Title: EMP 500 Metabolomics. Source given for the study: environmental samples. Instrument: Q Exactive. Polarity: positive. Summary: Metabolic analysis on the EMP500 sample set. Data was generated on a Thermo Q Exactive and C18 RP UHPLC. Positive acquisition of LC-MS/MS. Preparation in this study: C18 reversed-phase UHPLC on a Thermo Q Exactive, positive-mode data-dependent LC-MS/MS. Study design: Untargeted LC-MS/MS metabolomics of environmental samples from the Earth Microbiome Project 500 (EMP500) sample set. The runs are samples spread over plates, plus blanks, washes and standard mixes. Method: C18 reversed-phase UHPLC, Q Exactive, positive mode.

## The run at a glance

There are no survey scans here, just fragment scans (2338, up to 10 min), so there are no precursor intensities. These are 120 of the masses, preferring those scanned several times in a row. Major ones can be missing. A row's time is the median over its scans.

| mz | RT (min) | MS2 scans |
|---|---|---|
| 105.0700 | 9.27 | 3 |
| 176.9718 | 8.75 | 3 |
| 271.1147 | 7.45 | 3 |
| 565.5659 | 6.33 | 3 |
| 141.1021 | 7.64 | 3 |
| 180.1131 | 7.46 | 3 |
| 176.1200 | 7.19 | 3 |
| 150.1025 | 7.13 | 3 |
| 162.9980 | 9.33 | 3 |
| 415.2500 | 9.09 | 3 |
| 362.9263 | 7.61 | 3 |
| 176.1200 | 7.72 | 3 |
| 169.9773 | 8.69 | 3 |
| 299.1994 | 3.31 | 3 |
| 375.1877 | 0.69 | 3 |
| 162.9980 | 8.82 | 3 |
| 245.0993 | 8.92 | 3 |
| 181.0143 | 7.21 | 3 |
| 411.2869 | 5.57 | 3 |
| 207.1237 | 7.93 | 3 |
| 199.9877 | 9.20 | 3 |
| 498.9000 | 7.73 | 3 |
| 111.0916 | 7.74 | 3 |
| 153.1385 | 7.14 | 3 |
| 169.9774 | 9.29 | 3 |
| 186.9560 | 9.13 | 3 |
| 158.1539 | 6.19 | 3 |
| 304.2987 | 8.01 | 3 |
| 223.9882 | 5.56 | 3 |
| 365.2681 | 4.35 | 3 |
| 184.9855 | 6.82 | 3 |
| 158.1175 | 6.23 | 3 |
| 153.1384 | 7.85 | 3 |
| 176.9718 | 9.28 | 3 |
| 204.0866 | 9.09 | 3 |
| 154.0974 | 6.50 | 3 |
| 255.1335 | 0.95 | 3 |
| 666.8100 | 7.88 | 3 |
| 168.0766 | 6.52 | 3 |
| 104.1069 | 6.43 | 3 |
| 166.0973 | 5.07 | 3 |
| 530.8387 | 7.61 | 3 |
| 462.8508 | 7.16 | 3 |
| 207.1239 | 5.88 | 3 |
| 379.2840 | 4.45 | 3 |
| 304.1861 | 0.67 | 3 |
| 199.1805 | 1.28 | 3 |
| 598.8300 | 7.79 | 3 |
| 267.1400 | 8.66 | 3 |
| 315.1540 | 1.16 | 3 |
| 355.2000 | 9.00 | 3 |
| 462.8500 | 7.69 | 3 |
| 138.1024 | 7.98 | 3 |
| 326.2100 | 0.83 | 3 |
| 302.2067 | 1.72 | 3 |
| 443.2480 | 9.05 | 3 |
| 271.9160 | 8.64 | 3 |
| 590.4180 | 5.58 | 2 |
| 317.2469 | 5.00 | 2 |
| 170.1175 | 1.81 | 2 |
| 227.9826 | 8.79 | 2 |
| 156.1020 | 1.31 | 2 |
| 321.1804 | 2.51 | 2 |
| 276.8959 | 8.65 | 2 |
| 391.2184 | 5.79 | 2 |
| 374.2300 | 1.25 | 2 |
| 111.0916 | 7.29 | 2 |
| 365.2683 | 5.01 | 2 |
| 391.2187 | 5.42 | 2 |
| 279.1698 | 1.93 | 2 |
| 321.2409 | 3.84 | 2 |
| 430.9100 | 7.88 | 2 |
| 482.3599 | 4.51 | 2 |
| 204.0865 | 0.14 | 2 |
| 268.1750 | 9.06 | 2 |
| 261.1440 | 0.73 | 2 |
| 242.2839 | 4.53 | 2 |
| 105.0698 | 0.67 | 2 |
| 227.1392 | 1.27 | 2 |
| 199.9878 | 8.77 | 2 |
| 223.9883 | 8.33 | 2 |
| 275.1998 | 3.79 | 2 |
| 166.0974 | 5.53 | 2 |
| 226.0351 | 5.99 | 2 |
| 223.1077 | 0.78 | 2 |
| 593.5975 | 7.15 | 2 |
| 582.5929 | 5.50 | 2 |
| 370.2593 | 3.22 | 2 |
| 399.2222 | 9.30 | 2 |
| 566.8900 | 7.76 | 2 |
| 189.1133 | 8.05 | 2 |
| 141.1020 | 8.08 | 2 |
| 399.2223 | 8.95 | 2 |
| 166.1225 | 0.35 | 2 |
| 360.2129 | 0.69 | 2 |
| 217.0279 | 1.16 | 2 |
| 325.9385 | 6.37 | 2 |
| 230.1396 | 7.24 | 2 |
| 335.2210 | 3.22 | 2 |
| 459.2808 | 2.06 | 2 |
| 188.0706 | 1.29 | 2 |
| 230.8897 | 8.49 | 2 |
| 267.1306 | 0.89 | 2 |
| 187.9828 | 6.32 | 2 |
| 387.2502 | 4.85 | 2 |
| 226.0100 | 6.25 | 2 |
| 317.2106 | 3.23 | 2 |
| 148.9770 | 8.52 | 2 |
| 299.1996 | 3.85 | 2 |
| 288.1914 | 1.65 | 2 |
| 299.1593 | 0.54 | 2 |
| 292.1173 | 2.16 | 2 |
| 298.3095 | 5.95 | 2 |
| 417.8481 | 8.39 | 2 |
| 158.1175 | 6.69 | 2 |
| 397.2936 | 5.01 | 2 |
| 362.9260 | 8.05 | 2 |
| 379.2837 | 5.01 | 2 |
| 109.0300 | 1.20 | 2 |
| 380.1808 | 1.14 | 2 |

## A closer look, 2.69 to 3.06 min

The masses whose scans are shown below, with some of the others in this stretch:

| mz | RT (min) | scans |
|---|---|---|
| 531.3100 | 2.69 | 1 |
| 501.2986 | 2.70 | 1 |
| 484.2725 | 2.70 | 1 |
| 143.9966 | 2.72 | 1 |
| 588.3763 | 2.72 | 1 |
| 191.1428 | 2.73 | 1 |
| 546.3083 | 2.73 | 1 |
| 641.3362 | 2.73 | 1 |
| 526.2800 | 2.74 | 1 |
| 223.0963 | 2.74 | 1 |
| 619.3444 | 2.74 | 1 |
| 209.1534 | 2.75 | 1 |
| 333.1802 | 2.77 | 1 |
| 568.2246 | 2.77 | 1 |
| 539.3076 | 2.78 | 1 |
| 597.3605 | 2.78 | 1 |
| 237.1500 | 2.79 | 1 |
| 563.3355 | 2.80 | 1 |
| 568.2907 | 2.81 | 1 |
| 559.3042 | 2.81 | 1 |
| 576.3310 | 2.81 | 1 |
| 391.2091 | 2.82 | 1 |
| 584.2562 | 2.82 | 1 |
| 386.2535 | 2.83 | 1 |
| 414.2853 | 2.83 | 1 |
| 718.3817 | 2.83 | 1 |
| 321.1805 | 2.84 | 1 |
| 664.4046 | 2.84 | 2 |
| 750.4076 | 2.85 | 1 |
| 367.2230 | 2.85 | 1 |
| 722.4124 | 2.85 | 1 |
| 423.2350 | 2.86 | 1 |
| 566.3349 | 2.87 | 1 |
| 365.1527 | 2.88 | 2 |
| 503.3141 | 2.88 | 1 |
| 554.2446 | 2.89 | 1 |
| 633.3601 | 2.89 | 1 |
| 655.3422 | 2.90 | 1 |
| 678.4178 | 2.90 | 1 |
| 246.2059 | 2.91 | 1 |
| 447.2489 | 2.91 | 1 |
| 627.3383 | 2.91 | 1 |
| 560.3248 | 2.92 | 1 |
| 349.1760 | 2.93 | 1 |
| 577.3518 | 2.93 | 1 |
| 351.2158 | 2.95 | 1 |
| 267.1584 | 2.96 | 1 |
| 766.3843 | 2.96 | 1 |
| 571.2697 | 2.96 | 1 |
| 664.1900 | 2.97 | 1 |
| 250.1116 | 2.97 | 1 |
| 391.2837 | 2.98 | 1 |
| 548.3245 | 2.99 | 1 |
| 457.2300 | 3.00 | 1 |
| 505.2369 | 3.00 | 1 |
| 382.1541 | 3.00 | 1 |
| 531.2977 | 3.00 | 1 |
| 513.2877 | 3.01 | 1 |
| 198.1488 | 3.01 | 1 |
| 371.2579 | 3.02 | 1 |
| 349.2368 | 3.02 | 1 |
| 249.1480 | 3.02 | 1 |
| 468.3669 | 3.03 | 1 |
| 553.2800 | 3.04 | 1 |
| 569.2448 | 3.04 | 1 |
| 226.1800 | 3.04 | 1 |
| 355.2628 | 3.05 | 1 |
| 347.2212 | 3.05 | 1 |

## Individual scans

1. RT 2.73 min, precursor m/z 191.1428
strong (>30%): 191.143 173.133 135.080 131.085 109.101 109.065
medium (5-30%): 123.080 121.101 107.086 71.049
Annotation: Ion formula C13H19O+; adduct and structure open. Confidence 1.00.
Peak formulas, by exact mass: 191.143 precursor; 173.133 C13H17+ (loss of H2O); 135.080 C9H11O+ (loss of C4H8); 131.085 C10H11+ (loss of C3H8O); 123.080 C8H11O+ (loss of C5H8); 121.101 C9H13+ (loss of C4H6O); 109.101 C8H13+ (loss of C5H6O); 109.065 C7H9O+ (loss of C6H10); 107.086 C8H11+ (loss of C5H8O); 71.049 C4H7O+ (loss of C9H12)

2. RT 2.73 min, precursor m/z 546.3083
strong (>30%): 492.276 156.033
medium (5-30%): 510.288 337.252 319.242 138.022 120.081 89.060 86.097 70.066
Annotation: Likely formula C27H47NO8S ([M+H]+, ion C27H48NO8S+). Confidence 0.92. Likely class: Steroids and steroid derivatives.
Peak formulas, by exact mass: 510.288 C27H44NO6S+ (loss of 2 H2O); 492.276 C27H42NO5S+ (loss of 3 H2O); 337.252 C24H33O+; 319.242 C24H31+; 156.033 C3H10NO4S+; 138.022 C3H8NO3S+; 120.081 C8H10N+; 86.097 C5H12N+; 70.066 C4H8N+
Chance of each structure for C27H47NO8S [M+H]+: CC(CCC(=O)NC(CO)CS(=O)(=O)O)C1CCC2C3C(O)C(O)C4CC(O)CCC4(C)C3CCC12C (in silico) (0.19); CC(CCC(=O)NC(CO)CS(=O)(=O)O)C1CCC2C3C(O)CC4CC(O)CCC4(C)C3CC(O)C12C (0.07); not listed (0.74)

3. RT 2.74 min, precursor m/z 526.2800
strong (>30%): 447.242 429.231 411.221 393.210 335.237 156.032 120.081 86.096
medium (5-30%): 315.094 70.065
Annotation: Small ions: 120.081 C8H10N+, 86.096 C5H12N+, 70.065 C4H8N+. Often a marker: 120.081 (phenylalanine immonium), 86.096 (leucine or isoleucine immonium), 70.065 (proline immonium); isomers are possible. Candidate ion formulas, none certain: C27H44NO7S+, score 0.19.

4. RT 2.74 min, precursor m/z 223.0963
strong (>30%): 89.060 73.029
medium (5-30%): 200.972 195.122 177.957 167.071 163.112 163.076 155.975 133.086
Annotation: Ion formula C12H15O4+; adduct and structure open. Confidence 0.98.
Peak formulas, by exact mass: 167.071 C9H11O3+ (loss of C3H4O); 163.076 C10H11O2+ (loss of C2H4O2); 89.060 C4H9O2+ (loss of C8H6O2); 73.029 C3H5O2+ (loss of C9H10O2)

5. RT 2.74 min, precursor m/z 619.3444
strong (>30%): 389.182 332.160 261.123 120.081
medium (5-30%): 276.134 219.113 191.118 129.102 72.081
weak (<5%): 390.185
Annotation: Small ions: 129.102 C6H13N2O+, 120.081 C8H10N+, 72.081 C4H10N+. Often a marker: 120.081 (phenylalanine immonium); isomers are possible.

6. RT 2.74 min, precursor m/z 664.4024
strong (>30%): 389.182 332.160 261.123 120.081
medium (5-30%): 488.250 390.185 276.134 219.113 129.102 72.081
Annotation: Likely formula C32H50N6O8 ([M+NH4]+, ion C32H54N7O8+). Confidence 0.83. Likely class: Polypeptides.
Peak formulas, by exact mass: 488.250 C24H34N5O6+ (loss of C8H20N2O2); 389.182 C19H25N4O5+; 332.160 C17H22N3O4+; 276.134 C14H18N3O3+; 261.123 C14H17N2O3+; 219.113 C12H15N2O2+; 129.102 C6H13N2O+; 120.081 C8H10N+; 72.081 C4H10N+

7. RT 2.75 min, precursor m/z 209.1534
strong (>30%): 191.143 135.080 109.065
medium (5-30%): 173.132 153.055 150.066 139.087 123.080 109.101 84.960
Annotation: Ion formula C13H21O2+; adduct and structure open. Confidence 1.00.
Peak formulas, by exact mass: 191.143 C13H19O+ (loss of H2O); 173.132 C13H17+ (loss of 2 H2O); 135.080 C9H11O+ (loss of C4H10O); 123.080 C8H11O+ (loss of C5H10O); 109.101 C8H13+ (loss of C5H8O2); 109.065 C7H9O+ (loss of C6H12O)

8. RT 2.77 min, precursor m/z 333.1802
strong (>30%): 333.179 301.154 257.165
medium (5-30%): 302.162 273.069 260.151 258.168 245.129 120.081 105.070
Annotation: Likely formula C18H24N2O4 ([M+H]+, ion C18H25N2O4+). A better scan would help confirm this. Confidence 0.74.
Peak formulas, by exact mass: 333.179 precursor; 302.162 C17H22N2O3+•; 301.154 C17H21N2O3+ (loss of CH4O); 257.165 C16H21N2O+ (loss of C2H4O3); 245.129 C14H17N2O2+ (loss of C4H8O2); 120.081 C8H10N+; 105.070 C8H9+

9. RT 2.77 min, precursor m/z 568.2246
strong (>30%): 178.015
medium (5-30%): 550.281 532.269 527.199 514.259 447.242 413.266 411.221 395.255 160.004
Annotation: Unassigned.

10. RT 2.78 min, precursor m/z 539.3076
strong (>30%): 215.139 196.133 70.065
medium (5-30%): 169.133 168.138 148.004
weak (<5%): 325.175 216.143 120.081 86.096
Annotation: Small ions: 168.138 C10H18NO+, 70.065 C4H8N+. Often a marker: 70.065 (proline immonium); isomers are possible.

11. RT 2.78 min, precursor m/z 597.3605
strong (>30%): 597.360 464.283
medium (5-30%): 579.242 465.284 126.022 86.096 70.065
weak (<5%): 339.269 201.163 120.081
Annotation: Small ions: 120.081 C8H10N+, 86.096 C5H12N+, 70.065 C4H8N+. Often a marker: 120.081 (phenylalanine immonium), 86.096 (leucine or isoleucine immonium), 70.065 (proline immonium); isomers are possible.

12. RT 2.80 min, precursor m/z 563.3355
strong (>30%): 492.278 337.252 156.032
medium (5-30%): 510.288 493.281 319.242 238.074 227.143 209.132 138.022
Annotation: Appears at about the same time as scan 2, and together they fit one molecule, C27H47NO8S, as [M+H]+ there and [M+NH4]+ here. The ion is then C27H51N2O8S+.
Peak formulas, by exact mass: 510.288 C27H44NO6S+ (loss of 2 H2O + NH3); 492.278 C27H42NO5S+; 238.074 C8H16NO5S+; 227.143 C16H19O+; 156.032 C3H10NO4S+

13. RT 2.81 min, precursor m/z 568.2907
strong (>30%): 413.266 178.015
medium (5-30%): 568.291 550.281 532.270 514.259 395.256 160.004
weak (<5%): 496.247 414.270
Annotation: Appears at about the same time as scan 2, and the two masses fit one molecule, C27H47NO8S, as [M+H]+ there and [M+Na]+ here. Tentatively CC(CCC(=O)NC(CO)CS(=O)(=O)O)C1CCC2C3C(O)CC4CC(O)CCC4(C)C3CC(O)C12C (C27H47NO8S, [M+Na]+). Confidence 0.70. Likely class: Steroids and steroid derivatives.
Peak formulas, by exact mass: 568.291 precursor; 550.281 C27H45NNaO7S+ (loss of H2O); 413.266 C24H38NaO4+ (loss of C3H9NO4S); 178.015 C3H9NNaO4S+; 160.004 C3H7NNaO3S+
Chance of each structure for C27H47NO8S [M+Na]+: CC(CCC(=O)NC(CO)CS(=O)(=O)O)C1CCC2C3C(O)CC4CC(O)CCC4(C)C3CC(O)C12C (0.70); not listed (0.30)

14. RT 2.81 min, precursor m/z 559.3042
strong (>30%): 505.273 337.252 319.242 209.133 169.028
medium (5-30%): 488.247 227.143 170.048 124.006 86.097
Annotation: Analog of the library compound (CC(CCC(=O)NC(CS(=O)(=O)O)C(=O)O)C1CCC2C3C(O)CC4CC(O)CCC4(C)C3CC(O)C12C); mass difference -0.9840, +HN -O. 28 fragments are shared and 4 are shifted. Ion C27H47N2O8S+, neutral C27H46N2O8S. Suggests O replaced by NH (such as acid to amide). The scaffold is a hypothesis.
Peak formulas, by exact mass: 505.273 C27H41N2O5S+ (loss of 3 H2O); 227.143 C16H19O+; 124.006 C2H6NO3S+

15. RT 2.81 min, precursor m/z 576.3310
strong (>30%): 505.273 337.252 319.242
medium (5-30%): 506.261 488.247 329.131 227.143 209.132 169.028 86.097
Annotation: Tentative composition C27H50N3O8S+. Another ion of the same compound would help confirm this. Confidence 0.83.
Peak formulas, by exact mass: 505.273 C27H41N2O5S+; 227.143 C16H19O+; 86.097 C5H12N+

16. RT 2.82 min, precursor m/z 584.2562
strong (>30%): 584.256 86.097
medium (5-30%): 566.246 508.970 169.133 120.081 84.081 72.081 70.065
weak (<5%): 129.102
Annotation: Mass differences fit H2O to 566.246. Small ions: 120.081 C8H10N+, 86.097 C5H12N+, 84.081 C5H10N+, 72.081 C4H10N+, 70.065 C4H8N+. Often a marker: 120.081 (phenylalanine immonium), 86.097 (leucine or isoleucine immonium), 84.081 (lysine or pipecolate immonium); isomers are possible.

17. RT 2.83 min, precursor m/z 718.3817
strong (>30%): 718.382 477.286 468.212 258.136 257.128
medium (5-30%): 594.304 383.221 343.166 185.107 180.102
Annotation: No annotation.

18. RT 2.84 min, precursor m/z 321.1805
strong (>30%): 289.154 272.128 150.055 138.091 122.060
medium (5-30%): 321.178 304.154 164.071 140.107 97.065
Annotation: Ion formula C17H25N2O4+; adduct and structure open. Confidence 0.99.
Peak formulas, by exact mass: 321.178 precursor; 304.154 C17H22NO4+ (loss of NH3); 289.154 C16H21N2O3+ (loss of CH4O); 272.128 C16H18NO3+; 164.071 C9H10NO2+ (loss of C8H15NO2); 150.055 C8H8NO2+ (loss of C9H17NO2); 140.107 C8H14NO+ (loss of C9H11NO3); 138.091 C8H12NO+ (loss of C9H13NO3); 122.060 C7H8NO+ (loss of C10H17NO3); 97.065 C6H9O+

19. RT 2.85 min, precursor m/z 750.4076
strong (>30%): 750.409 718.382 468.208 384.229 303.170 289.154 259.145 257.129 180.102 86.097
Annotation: Mass differences fit CH4O to 718.382. Small ions: 86.097 C5H12N+. Often a marker: 86.097 (leucine or isoleucine immonium); isomers are possible.

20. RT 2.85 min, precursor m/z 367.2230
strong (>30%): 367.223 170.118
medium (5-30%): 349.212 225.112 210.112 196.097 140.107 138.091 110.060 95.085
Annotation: Tentative composition C19H31N2O5+. Confidence 0.70.
Peak formulas, by exact mass: 367.223 precursor; 349.212 C19H29N2O4+ (loss of H2O); 225.112 C12H17O4+ (loss of C7H14N2O); 210.112 C11H16NO3+ (loss of C8H15NO2); 196.097 C10H14NO3+ (loss of C9H17NO2); 170.118 C9H16NO2+ (loss of C10H15NO3); 140.107 C8H14NO+; 138.091 C8H12NO+; 110.060 C6H8NO+; 95.085 C7H11+

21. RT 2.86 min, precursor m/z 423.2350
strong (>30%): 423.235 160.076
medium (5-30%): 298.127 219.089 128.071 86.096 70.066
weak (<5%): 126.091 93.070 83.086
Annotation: Small ions: 128.071 C6H10NO2+, 126.091 C7H12NO+, 93.070 C7H9+, 86.096 C5H12N+, 83.086 C6H11+, 70.066 C4H8N+. Often a marker: 86.096 (leucine or isoleucine immonium); isomers are possible.

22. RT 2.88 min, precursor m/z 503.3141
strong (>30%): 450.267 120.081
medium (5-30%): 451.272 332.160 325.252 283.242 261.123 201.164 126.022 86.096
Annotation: Tentatively CC(CC(=O)NCCS(=O)(=O)O)C1CCC2C3C(O)CC4CC(O)CCC4(C)C3CCC12C (C25H43NO6S, [M+NH4]+). Confidence 0.55. Likely class: Steroids and steroid derivatives.
Peak formulas, by exact mass: 450.267 C25H40NO4S+ (loss of 2 H2O + NH3); 325.252 C23H33O+; 261.123 C14H17N2O3+; 201.164 C15H21+; 126.022 C2H8NO3S+; 120.081 C8H10N+; 86.096 C5H12N+
Chance of each structure for C25H43NO6S [M+NH4]+: CC(CC(=O)NCCS(=O)(=O)O)C1CCC2C3C(O)CC4CC(O)CCC4(C)C3CCC12C (0.55); CC(CC(=O)NCCS(=O)(=O)O)C1CCC2C1C(C)CC1C2C(O)CC2CC(O)CCC21C (0.11); not listed (0.34)

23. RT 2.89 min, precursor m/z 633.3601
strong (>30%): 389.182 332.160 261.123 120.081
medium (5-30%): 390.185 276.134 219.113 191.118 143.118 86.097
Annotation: Likely formula C31H48N6O8 ([M+H]+, ion C31H49N6O8+). Confidence 0.99. Likely class: Polypeptides.
Peak formulas, by exact mass: 389.182 C19H25N4O5+; 332.160 C17H22N3O4+; 276.134 C14H18N3O3+; 261.123 C14H17N2O3+; 219.113 C12H15N2O2+; 191.118 C11H15N2O+; 143.118 C7H15N2O+; 120.081 C8H10N+; 86.097 C5H12N+

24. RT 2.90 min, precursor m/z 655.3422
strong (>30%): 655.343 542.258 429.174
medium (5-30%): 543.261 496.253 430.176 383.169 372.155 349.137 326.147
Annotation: Comes out with scan 23, and the two masses fit one molecule, C31H48N6O8, as [M+H]+ there and [M+Na]+ here. So this ion is probably C31H48N6NaO8+.
Peak formulas, by exact mass: 655.343 precursor; 372.155 C19H22N3O5+

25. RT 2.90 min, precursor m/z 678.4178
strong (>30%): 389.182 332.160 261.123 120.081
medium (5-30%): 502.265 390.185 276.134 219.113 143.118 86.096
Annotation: Tentative composition C30H62NO15+. What was isolated is the M+2 isotope of that ion.

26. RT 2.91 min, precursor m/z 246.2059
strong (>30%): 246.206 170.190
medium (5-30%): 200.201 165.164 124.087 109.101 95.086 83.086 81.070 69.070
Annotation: Likely formula C13H27NO3 ([M+H]+, ion C13H28NO3+). Confidence 0.94.
Peak formulas, by exact mass: 246.206 precursor; 200.201 C12H26NO+ (loss of CH2O2); 170.190 C11H24N+ (loss of C2H4O3); 165.164 C12H21+; 109.101 C8H13+; 95.086 C7H11+; 83.086 C6H11+ (loss of C7H17NO3); 81.070 C6H9+; 69.070 C5H9+ (loss of C8H19NO3)

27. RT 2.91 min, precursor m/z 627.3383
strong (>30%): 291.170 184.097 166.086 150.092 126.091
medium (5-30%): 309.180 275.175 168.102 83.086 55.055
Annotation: Likely formula C33H46N4O8 ([M+H]+, ion C33H47N4O8+). Confidence 0.81. Likely class: Tetrapyrroles and derivatives.
Peak formulas, by exact mass: 309.180 C16H25N2O4+; 291.170 C16H23N2O3+; 275.175 C16H23N2O2+; 184.097 C9H14NO3+; 168.102 C9H14NO2+; 166.086 C9H12NO2+; 150.092 C9H12NO+; 126.091 C7H12NO+; 83.086 C6H11+; 55.055 C4H7+

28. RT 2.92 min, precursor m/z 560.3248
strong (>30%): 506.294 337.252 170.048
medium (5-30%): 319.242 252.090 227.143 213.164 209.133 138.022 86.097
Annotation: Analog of Taurocholic acid (CC(CCC(O)=NCCS(=O)(=O)O)C1CCC2C3C(O)CC4CC(O)CCC4(C)C3CC(O)C12C); mass difference +44.0262, +C2H4O. 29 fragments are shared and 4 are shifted. Formula C28H49NO8S, [M+H]+. The formula is firmer than the structure.
Peak formulas, by exact mass: 506.294 C28H44NO5S+ (loss of 3 H2O); 252.090 C9H18NO5S+; 227.143 C16H19O+; 213.164 C16H21+; 209.133 C16H17+; 170.048 C4H12NO4S+

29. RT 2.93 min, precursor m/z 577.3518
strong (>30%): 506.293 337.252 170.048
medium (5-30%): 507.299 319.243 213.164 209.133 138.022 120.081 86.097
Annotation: Comes out with scan 28, and the two masses fit one molecule, C28H49NO8S, as [M+H]+ there and [M+NH4]+ here. So this ion is probably C28H53N2O8S+.
Peak formulas, by exact mass: 506.293 C28H44NO5S+; 337.252 C16H37N2O3S+; 213.164 C16H21+; 209.133 C16H17+; 170.048 C4H12NO4S+; 138.022 C3H8NO3S+; 120.081 C8H10N+; 86.097 C5H12N+
Chance of each structure for C28H49NO8S [M+NH4]+: CC(CCC(=O)N(CCO)CCS(=O)(=O)O)C1CCC2C3C(O)CC4CC(O)CCC4(C)C3CC(O)C12C (0.22); not listed (0.78)

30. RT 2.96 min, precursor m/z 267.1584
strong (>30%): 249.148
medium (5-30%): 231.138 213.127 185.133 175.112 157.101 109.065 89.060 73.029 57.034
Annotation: Ion formula C15H23O4+; adduct and structure open. Confidence 1.00.
Peak formulas, by exact mass: 249.148 C15H21O3+ (loss of H2O); 231.138 C15H19O2+ (loss of 2 H2O); 213.127 C15H17O+ (loss of 3 H2O); 185.133 C14H17+; 175.112 C12H15O+ (loss of C3H8O3); 157.101 C12H13+; 109.065 C7H9O+ (loss of C8H14O3); 73.029 C3H5O2+ (loss of C12H18O2); 57.034 C3H5O+

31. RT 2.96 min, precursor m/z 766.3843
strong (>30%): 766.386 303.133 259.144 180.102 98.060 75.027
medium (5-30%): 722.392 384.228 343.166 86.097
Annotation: Small ions: 98.060 C5H8NO+, 86.097 C5H12N+. Often a marker: 86.097 (leucine or isoleucine immonium); isomers are possible.

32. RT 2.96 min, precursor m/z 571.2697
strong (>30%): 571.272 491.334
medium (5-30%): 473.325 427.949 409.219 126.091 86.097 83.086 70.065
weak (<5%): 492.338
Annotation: Mass differences fit C6H10O5 to 409.219. Small ions: 126.091 C7H12NO+, 86.097 C5H12N+, 83.086 C6H11+, 70.065 C4H8N+. Often a marker: 86.097 (leucine or isoleucine immonium); isomers are possible.

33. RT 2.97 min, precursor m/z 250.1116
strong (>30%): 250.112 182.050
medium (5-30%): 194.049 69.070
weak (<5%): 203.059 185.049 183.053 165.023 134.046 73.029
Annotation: Ion formula C11H16N5S+; adduct and structure open. Confidence 1.00.
Peak formulas, by exact mass: 250.112 precursor; 194.049 C7H8N5S+ (loss of C4H8); 182.050 C6H8N5S+ (loss of C5H8); 69.070 C5H9+ (loss of C6H7N5S)

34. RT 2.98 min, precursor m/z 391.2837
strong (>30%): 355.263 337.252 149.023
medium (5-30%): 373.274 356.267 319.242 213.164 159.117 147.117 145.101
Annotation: Ion formula C24H39O4+; adduct and structure open. Confidence 1.00. Likely class: Steroids and steroid derivatives.
Peak formulas, by exact mass: 373.274 C24H37O3+ (loss of H2O); 355.263 C24H35O2+ (loss of 2 H2O); 337.252 C24H33O+ (loss of 3 H2O); 319.242 C24H31+; 213.164 C16H21+ (loss of C8H18O4); 159.117 C12H15+; 149.023 C8H5O3+; 147.117 C11H15+; 145.101 C11H13+

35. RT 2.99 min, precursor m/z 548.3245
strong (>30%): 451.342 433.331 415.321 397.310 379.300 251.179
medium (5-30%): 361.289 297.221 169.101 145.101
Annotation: Likely formula C27H46O8S ([M+NH4]+, ion C27H50NO8S+).

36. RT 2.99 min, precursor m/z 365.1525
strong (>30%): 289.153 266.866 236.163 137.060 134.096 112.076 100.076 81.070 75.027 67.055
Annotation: Likely formula C18H24N2O4S ([M+H]+, ion C18H25N2O4S+). A better scan would help confirm this. Confidence 0.73.
Peak formulas, by exact mass: 137.060 C8H9O2+; 134.096 C9H12N+; 112.076 C6H10NO+; 100.076 C5H10NO+; 81.070 C6H9+; 75.027 C3H7S+; 67.055 C5H7+

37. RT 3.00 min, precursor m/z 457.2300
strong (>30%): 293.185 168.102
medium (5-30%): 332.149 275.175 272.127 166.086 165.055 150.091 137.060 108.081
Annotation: Tentative composition C25H33N2O6+. A better scan would help confirm this. Confidence 0.67.
Peak formulas, by exact mass: 332.149 C18H22NO5+ (loss of C7H11NO); 293.185 C16H25N2O3+ (loss of C9H8O3); 275.175 C16H23N2O2+ (loss of C9H10O4); 272.127 C16H18NO3+ (loss of C9H15NO3); 168.102 C9H14NO2+; 166.086 C9H12NO2+; 165.055 C9H9O3+; 150.091 C9H12NO+; 137.060 C8H9O2+; 108.081 C7H10N+

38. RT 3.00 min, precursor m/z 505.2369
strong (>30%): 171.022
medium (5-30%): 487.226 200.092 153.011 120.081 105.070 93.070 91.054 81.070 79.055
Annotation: Mass differences fit H2O to 487.226. Small ions: 120.081 C8H10N+, 105.070 C8H9+, 93.070 C7H9+, 91.054 C7H7+, 81.070 C6H9+, 79.055 C6H7+. Candidate ion formulas, none certain: C26H37N2O6S+, score 0.17.

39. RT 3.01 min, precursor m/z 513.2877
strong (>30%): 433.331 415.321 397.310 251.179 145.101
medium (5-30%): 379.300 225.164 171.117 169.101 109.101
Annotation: Comes out with scan 35, and the two masses fit one molecule, C27H46O8S, as [M+NH4]+ there and [M+H-H2O]+ here. So this ion is probably C27H45O7S+.
Peak formulas, by exact mass: 433.331 C27H45O4+ (loss of SO3); 415.321 C27H43O3+ (loss of H2O4S); 251.179 C19H23+; 225.164 C17H21+; 171.117 C13H15+; 169.101 C13H13+; 145.101 C11H13+; 109.101 C8H13+

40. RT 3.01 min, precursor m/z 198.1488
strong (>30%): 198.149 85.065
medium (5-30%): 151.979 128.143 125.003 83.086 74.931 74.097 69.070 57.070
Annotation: Ion formula C11H20NO2+; adduct and structure open. Confidence 0.99.
Peak formulas, by exact mass: 198.149 precursor; 128.143 C8H18N+ (loss of C3H2O2); 85.065 C5H9O+ (loss of C6H11NO); 83.086 C6H11+ (loss of C5H9NO2); 74.097 C4H12N+ (loss of C7H8O2); 69.070 C5H9+ (loss of C6H11NO2); 57.070 C4H9+ (loss of C7H11NO2)

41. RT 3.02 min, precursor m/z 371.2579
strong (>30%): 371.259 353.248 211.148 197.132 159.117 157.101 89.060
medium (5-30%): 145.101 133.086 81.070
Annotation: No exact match. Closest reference: 3a,4b,7a-trihydroxy-5b-cholanoic acid, CC(CCC(=O)O)C1CCC2C3C(O)CC4C(O)C(O)CCC4(C)C3CCC12C ([M+H-2H2O]+ 373.2737), shifted by -2.0157 (-H2). (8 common, 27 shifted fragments) That gives C24H35O3+. Treat the relationship as a lead only.
Peak formulas, by exact mass: 371.259 precursor; 353.248 C24H33O2+ (loss of H2O); 211.148 C16H19+ (loss of C8H16O3); 197.132 C15H17+ (loss of C9H18O3); 159.117 C12H15+; 157.101 C12H13+; 145.101 C11H13+

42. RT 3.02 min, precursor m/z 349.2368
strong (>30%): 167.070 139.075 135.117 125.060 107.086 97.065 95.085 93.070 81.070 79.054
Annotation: Ion formula C21H33O4+; adduct and structure open. Confidence 0.99.
Peak formulas, by exact mass: 167.070 C9H11O3+ (loss of C12H22O); 139.075 C8H11O2+; 135.117 C10H15+; 125.060 C7H9O2+; 107.086 C8H11+; 97.065 C6H9O+; 95.085 C7H11+; 93.070 C7H9+; 81.070 C6H9+; 79.054 C6H7+

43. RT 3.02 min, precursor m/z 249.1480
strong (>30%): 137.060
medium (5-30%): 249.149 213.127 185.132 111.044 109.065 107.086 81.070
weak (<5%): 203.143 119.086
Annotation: Ion formula C15H21O3+; adduct and structure open. Confidence 1.00.
Peak formulas, by exact mass: 249.149 precursor; 213.127 C15H17O+ (loss of 2 H2O); 203.143 C14H19O+ (loss of CH2O2); 185.132 C14H17+ (loss of CH2O2 + H2O); 137.060 C8H9O2+ (loss of C7H12O); 119.086 C9H11+ (loss of C6H10O3); 111.044 C6H7O2+ (loss of C9H14O); 109.065 C7H9O+ (loss of C8H12O2); 107.086 C8H11+ (loss of C7H10O3); 81.070 C6H9+ (loss of C9H12O3)

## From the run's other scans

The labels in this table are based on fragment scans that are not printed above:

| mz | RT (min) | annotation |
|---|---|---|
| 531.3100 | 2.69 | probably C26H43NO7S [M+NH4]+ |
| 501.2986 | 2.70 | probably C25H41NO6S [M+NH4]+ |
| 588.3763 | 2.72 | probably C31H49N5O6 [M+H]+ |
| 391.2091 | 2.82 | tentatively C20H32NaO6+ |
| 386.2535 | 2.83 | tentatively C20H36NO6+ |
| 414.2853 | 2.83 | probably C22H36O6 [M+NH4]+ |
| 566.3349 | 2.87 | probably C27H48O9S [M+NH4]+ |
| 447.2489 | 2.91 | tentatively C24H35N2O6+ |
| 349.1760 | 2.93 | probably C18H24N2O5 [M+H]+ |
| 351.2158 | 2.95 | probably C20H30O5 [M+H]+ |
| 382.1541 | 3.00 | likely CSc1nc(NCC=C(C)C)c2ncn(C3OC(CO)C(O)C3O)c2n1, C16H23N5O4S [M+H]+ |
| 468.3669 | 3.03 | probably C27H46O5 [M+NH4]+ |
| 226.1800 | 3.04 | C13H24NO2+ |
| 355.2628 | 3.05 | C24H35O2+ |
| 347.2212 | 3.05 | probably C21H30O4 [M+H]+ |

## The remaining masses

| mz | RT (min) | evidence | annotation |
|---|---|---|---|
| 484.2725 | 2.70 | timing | probably [M+H]+ of the molecule that gives 501.2986 (C25H41NO6S) |
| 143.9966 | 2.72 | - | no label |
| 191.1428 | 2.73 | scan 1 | C13H19O+ |
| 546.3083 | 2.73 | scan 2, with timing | probably [M+H]+ of the molecule that gives 568.2907 (C27H47NO8S) |
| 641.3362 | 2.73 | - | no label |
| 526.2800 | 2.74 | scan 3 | no label |
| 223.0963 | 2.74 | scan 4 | C12H15O4+ |
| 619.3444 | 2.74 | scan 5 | no label |
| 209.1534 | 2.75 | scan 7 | C13H21O2+ |
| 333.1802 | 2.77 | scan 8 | probably C18H24N2O4 [M+H]+ |
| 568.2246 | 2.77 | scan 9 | no label |
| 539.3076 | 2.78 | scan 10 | no label |
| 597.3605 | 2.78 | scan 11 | no label |
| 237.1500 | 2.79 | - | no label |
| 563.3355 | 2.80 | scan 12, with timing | probably [M+NH4]+ of the molecule that gives 568.2907 (C27H47NO8S) |
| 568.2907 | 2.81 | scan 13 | tentatively CC(CCC(=O)NC(CO)CS(=O)(=O)O)C1CCC2C3C(O)CC4CC(O)CCC4(C)C3CC(O)C12C, C27H47NO8S [M+Na]+ |
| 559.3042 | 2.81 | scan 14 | C27H47N2O8S+ |
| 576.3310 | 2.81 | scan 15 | tentatively C27H50N3O8S+ |
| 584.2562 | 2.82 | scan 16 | no label |
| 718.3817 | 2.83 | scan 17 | no label |
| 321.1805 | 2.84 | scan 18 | C17H25N2O4+ |
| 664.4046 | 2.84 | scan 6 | probably C32H50N6O8 [M+NH4]+ |
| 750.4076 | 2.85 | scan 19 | no label |
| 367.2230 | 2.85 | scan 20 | tentatively C19H31N2O5+ |
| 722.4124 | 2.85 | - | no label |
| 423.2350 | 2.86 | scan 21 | no label |
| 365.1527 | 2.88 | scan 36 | probably C18H24N2O4S [M+H]+ |
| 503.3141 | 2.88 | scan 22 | tentatively CC(CC(=O)NCCS(=O)(=O)O)C1CCC2C3C(O)CC4CC(O)CCC4(C)C3CCC12C, C25H43NO6S [M+NH4]+ |
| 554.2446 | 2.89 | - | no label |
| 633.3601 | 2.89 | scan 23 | probably C31H48N6O8 [M+H]+ |
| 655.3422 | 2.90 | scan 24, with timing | probably [M+Na]+ of the molecule that gives 633.3601 (C31H48N6O8) |
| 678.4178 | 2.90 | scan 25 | perhaps an isotope peak of C30H62NO15+ |
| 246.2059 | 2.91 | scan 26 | probably C13H27NO3 [M+H]+ |
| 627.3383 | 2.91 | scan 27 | probably C33H46N4O8 [M+H]+ |
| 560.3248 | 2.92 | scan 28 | probably C28H49NO8S [M+H]+ |
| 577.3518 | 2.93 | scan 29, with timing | probably [M+NH4]+ of the molecule that gives 560.3248 (C28H49NO8S) |
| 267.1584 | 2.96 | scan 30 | C15H23O4+ |
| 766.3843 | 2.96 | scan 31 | no label |
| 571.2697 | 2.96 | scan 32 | no label |
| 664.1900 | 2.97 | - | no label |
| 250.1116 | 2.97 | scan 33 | C11H16N5S+ |
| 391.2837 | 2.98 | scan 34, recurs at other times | C24H39O4+ (perhaps background, or a peak's tail) |
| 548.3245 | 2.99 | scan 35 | probably C27H46O8S [M+NH4]+ |
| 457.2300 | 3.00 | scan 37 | tentatively C25H33N2O6+ |
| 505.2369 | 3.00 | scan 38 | no label |
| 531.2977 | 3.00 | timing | probably [M+H]+ of the molecule that gives 548.3245 (C27H46O8S) |
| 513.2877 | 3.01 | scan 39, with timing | probably [M+H-H2O]+ of the molecule that gives 548.3245 (C27H46O8S) |
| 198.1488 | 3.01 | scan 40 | C11H20NO2+ |
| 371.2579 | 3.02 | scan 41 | C24H35O3+ |
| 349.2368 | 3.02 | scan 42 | C21H33O4+ |
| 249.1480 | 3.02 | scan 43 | C15H21O3+ |
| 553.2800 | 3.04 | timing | probably [M+Na]+ of the molecule that gives 548.3245 (C27H46O8S) |
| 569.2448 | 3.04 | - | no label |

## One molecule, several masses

- At 2.70 min, 2 masses probably come from one molecule, C25H41NO6S: 501.2986 [M+NH4]+ and 484.2725 [M+H]+.
- At 2.81 min, 3 masses probably come from one molecule, tentatively CC(CCC(=O)NC(CO)CS(=O)(=O)O)C1CCC2C3C(O)CC4CC(O)CCC4(C)C3CC(O)C12C (C27H47NO8S): 568.2907 [M+Na]+, 546.3083 [M+H]+ and 563.3355 [M+NH4]+.
- At 2.89 min, 2 masses probably come from one molecule, C31H48N6O8: 633.3601 [M+H]+ and 655.3422 [M+Na]+.
- At 2.92 min, 2 masses probably come from one molecule, C28H49NO8S: 560.3248 [M+H]+ and 577.3518 [M+NH4]+.
- At 2.99 min, 4 masses probably come from one molecule, C27H46O8S: 548.3245 [M+NH4]+, 531.2977 [M+H]+, 553.2800 [M+Na]+ and 513.2877 [M+H-H2O]+.